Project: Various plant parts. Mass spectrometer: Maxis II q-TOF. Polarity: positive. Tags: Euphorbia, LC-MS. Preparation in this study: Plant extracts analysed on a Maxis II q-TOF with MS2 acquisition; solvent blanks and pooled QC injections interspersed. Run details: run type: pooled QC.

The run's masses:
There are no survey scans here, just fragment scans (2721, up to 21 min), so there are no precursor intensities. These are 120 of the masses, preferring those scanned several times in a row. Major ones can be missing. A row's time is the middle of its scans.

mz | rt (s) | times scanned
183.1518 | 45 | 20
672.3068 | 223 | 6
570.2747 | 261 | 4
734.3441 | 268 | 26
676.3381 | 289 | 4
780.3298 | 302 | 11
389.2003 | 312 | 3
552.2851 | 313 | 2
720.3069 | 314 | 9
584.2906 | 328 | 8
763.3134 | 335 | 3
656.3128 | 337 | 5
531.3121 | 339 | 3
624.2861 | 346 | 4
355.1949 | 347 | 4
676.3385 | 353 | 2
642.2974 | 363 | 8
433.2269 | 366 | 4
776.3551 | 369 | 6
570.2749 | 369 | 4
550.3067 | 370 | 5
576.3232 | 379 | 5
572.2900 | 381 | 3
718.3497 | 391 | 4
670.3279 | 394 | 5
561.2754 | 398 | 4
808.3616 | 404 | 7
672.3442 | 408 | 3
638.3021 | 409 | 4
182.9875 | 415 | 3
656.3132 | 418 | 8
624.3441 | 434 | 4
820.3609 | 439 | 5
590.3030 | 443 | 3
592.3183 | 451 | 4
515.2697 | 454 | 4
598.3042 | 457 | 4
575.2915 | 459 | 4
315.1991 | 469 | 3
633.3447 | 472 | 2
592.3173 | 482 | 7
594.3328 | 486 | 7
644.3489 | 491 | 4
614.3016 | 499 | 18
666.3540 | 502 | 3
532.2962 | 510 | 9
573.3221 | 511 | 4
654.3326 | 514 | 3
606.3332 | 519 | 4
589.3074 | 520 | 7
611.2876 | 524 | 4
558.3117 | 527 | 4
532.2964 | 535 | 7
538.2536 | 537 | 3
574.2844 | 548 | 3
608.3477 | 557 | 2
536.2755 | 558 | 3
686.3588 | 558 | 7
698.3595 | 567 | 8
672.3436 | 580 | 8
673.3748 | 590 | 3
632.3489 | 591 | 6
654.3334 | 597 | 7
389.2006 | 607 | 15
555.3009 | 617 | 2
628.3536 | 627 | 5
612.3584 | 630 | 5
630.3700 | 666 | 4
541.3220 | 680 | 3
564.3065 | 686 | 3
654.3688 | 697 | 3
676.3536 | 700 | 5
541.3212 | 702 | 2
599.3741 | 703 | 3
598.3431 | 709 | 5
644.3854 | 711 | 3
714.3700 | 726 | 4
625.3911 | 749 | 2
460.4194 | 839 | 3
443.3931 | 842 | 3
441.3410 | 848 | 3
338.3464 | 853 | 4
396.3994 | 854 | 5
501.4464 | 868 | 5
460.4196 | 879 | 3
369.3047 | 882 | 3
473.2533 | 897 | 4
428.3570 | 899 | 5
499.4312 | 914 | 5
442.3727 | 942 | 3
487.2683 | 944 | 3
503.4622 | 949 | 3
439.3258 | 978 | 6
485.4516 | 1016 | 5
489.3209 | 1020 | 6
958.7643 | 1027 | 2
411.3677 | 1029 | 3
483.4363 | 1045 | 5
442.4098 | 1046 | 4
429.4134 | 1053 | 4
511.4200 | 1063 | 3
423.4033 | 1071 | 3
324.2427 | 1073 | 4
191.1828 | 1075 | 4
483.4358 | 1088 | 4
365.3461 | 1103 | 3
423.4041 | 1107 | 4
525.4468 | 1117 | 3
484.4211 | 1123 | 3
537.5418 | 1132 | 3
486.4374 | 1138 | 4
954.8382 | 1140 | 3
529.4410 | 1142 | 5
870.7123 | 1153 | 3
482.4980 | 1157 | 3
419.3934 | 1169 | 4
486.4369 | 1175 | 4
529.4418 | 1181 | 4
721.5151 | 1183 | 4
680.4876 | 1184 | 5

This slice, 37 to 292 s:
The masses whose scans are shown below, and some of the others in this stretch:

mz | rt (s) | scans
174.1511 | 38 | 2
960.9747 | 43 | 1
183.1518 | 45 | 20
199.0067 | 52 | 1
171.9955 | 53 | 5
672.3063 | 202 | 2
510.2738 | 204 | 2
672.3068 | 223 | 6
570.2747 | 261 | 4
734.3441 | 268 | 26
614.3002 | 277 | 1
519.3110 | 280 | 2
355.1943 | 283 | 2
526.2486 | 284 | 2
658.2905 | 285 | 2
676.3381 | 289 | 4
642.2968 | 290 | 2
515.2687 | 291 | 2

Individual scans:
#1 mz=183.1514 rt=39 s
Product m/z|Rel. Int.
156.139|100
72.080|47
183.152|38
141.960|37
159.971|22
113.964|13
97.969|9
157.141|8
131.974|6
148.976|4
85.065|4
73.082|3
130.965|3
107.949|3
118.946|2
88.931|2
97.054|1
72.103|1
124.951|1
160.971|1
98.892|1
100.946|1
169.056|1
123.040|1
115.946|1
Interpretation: Likely formula C10H18N2O ([M+H]+, ion C10H19N2O+). This scan alone may not settle the call. (p = 0.91).
Peak formulas, by exact mass: 72.080 = C4H10N+; 85.065 = C5H9O+ (loss of C5H10N2); 156.139 = C9H18NO+ (loss of HCN)

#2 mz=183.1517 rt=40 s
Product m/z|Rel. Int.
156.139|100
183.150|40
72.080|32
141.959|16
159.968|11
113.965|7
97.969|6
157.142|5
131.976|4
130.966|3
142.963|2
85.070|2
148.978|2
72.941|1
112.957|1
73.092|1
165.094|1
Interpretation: Neutral losses: HCN to 156.139.

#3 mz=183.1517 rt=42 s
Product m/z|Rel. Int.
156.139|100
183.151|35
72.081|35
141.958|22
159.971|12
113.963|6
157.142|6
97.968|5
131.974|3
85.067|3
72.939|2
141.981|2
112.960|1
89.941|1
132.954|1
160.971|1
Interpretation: Neutral losses: HCN to 156.139.

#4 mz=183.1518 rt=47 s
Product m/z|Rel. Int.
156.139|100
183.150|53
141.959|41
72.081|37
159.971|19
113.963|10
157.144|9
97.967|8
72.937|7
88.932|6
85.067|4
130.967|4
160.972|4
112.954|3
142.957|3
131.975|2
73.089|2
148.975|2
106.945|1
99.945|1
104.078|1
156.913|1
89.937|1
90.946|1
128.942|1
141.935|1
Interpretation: Likely formula C10H18N2O ([M+H]+, ion C10H19N2O+). (p = 0.89).
Peak formulas, by exact mass: 72.081 = C4H10N+; 156.139 = C9H18NO+ (loss of HCN); 183.150 = C10H19N2O+ precursor

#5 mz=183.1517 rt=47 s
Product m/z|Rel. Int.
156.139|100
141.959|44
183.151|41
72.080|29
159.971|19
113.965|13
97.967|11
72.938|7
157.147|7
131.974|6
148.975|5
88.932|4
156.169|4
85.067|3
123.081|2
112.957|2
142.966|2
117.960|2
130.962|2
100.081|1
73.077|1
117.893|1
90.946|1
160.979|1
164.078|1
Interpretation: Likely formula C10H18N2O ([M+H]+, ion C10H19N2O+). (p = 0.88).
Peak formulas, by exact mass: 72.080 = C4H10N+; 156.139 = C9H18NO+ (loss of HCN); 183.151 = C10H19N2O+ precursor

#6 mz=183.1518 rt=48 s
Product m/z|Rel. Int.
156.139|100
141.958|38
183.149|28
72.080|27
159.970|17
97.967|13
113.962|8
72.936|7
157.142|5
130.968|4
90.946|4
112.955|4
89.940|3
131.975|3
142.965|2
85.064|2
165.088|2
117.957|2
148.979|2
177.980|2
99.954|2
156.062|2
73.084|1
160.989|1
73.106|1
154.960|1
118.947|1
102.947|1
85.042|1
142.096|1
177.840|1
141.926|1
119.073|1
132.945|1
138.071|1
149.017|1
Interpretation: Likely formula C10H18N2O ([M+H]+, ion C10H19N2O+). (p = 0.88).
Peak formulas, by exact mass: 72.080 = C4H10N+; 156.139 = C9H18NO+ (loss of HCN); 183.149 = C10H19N2O+ precursor

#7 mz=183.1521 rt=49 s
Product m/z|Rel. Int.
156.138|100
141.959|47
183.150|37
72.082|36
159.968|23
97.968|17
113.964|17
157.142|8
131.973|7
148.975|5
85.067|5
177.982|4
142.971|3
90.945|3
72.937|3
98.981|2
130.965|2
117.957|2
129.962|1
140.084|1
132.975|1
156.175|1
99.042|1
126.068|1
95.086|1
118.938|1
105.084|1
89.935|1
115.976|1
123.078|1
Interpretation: Likely formula C10H18N2O ([M+H]+, ion C10H19N2O+). (p = 0.88).
Peak formulas, by exact mass: 72.082 = C4H10N+; 156.138 = C9H18NO+ (loss of HCN); 183.150 = C10H19N2O+ precursor

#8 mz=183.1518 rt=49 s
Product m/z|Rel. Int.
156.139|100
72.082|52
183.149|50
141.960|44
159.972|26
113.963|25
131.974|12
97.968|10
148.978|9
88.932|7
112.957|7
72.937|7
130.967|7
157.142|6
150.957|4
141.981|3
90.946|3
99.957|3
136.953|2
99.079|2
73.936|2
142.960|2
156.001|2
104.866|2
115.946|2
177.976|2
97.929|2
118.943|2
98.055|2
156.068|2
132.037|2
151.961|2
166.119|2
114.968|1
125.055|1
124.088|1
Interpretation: Likely formula C10H18N2O ([M+H]+, ion C10H19N2O+). (p = 0.87).
Peak formulas, by exact mass: 72.082 = C4H10N+; 156.139 = C9H18NO+ (loss of HCN); 183.149 = C10H19N2O+ precursor

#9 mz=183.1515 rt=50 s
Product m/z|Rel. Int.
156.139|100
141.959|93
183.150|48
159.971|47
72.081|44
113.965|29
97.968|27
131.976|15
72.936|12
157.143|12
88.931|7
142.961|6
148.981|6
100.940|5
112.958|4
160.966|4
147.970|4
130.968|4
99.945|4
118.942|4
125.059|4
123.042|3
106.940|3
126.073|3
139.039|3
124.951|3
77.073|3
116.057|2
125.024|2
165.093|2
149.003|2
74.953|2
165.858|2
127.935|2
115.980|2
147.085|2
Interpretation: Likely formula C10H18N2O ([M+H]+, ion C10H19N2O+). Some main peaks are unassigned, so the spectrum may be mixed.

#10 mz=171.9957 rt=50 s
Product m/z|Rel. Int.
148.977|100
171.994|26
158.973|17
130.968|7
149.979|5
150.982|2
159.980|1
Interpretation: Reads as inorganic or metal-containing ion. (p = 0.80)

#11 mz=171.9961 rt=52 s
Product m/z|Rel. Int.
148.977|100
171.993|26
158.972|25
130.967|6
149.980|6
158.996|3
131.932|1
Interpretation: Reads as inorganic or metal-containing ion. (p = 0.80)

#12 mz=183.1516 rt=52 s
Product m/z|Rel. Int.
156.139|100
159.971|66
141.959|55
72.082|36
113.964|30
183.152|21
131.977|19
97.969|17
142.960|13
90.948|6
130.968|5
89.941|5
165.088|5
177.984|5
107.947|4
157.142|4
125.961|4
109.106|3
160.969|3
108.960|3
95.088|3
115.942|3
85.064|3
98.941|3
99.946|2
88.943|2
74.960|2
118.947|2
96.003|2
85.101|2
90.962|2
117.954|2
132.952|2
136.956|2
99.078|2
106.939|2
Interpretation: Likely formula C10H18N2O ([M+H]+, ion C10H19N2O+). Some main peaks are unassigned, so the spectrum may be mixed.

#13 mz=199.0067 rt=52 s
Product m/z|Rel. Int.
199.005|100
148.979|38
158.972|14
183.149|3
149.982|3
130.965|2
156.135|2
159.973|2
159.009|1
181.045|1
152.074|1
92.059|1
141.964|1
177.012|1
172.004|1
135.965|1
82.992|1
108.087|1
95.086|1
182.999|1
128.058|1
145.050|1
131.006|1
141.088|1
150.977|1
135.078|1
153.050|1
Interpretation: Reads as inorganic or metal-containing ion. (p = 0.80)

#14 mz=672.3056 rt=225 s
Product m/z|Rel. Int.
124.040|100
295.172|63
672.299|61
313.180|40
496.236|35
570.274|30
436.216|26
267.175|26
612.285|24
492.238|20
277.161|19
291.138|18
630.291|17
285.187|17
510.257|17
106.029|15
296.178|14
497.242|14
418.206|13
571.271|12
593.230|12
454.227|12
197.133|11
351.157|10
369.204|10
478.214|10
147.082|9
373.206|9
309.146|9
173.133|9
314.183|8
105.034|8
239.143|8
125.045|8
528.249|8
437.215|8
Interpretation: Ion formula probably C35H46NO12+. (p = 0.75).
Peak formulas, by exact mass: 105.034 = C7H5O+; 106.029 = C6H4NO+; 124.040 = C6H6NO2+; 147.082 = C10H11O+; 173.133 = C13H17+; 197.133 = C15H17+; 239.143 = C17H19O+; 267.175 = C19H23O+; 285.187 = C19H25O2+; 291.138 = C20H19O2+; 309.146 = C20H21O3+; 313.180 = C20H25O3+; 351.157 = C22H23O4+; 369.204 = C23H29O4+; 373.206 = C15H33O10+; 418.206 = C19H32NO9+; 437.215 = C23H33O8+; 454.227 = C19H36NO11+; 492.238 = C29H34NO6+; 570.274 = C31H40NO9+; 593.230 = C33H37O10+; 612.285 = C33H42NO10+ (loss of C2H4O2); 630.291 = C33H44NO11+ (loss of C2H2O); 672.299 = C35H46NO12+ precursor

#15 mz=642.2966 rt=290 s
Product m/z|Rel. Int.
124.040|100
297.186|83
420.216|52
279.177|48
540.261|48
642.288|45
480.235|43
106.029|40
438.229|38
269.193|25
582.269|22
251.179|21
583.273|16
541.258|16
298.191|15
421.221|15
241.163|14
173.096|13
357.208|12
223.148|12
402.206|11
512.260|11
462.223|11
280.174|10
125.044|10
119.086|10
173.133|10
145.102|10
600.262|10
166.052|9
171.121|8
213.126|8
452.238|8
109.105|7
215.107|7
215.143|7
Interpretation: [M+H]+ of C34H43NO11; a weak lead is C=C1C(OC(C)=O)CC(OC(=O)c2cccnc2)C(C)(C)C=CC(C)C(=O)C2(OC(C)=O)CC(C)C(OC(C)=O)C2C1OC(C)=O or something close to it. (p = 0.51).
Structure candidates for C34H43NO11 [M+H]+, most likely first: C=C1C(OC(C)=O)CC(OC(=O)c2cccnc2)C(C)(C)C=CC(C)C(=O)C2(OC(C)=O)CC(C)C(OC(C)=O)C2C1OC(C)=O 27%; C=C1CC(OC(C)=O)C(OC(=O)c2cccnc2)C(C)(C)C=CC(C)C(=O)C2(OC(C)=O)CC(C)C(OC(C)=O)C2C1OC(C)=O 8%; other 65%
Peak formulas, by exact mass: 106.029 = C6H4NO+; 119.086 = C9H11+; 124.040 = C6H6NO2+; 145.102 = C11H13+; 173.096 = C12H13O+; 173.133 = C13H17+; 213.126 = C15H17O+; 215.107 = C14H15O2+; 215.143 = C15H19O+; 223.148 = C17H19+; 251.179 = C19H23+; 279.177 = C13H27O6+; 280.174 = C12H26NO6+; 297.186 = C20H25O2+; 402.206 = C26H28NO3+; 420.216 = C26H30NO4+; 452.238 = C27H34NO5+; 462.223 = C28H32NO5+; 480.235 = C28H34NO6+; 512.260 = C29H38NO7+; 540.261 = C30H38NO8+; 582.269 = C32H40NO9+ (loss of C2H4O2); 642.288 = C34H44NO11+ precursor

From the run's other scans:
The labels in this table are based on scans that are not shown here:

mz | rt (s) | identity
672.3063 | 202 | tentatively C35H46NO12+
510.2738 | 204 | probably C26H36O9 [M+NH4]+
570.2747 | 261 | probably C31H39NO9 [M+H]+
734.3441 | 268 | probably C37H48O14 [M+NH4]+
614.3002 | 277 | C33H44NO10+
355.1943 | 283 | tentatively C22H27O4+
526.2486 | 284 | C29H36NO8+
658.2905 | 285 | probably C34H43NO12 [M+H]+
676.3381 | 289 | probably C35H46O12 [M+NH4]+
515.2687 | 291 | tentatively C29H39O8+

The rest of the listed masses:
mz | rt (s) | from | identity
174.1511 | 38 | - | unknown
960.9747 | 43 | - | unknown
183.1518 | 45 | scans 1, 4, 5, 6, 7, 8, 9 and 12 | probably C10H18N2O [M+H]+
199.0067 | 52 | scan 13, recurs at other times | probably an inorganic or metal-containing ion (perhaps background, or a peak's tail)
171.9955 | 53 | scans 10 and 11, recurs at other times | probably an inorganic or metal-containing ion (perhaps background, or a peak's tail)
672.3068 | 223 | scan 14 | tentatively C35H46NO12+
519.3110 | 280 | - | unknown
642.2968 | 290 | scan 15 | tentatively C=C1C(OC(C)=O)CC(OC(=O)c2cccnc2)C(C)(C)C=CC(C)C(=O)C2(OC(C)=O)CC(C)C(OC(C)=O)C2C1OC(C)=O or an isomer, C34H43NO11 [M+H]+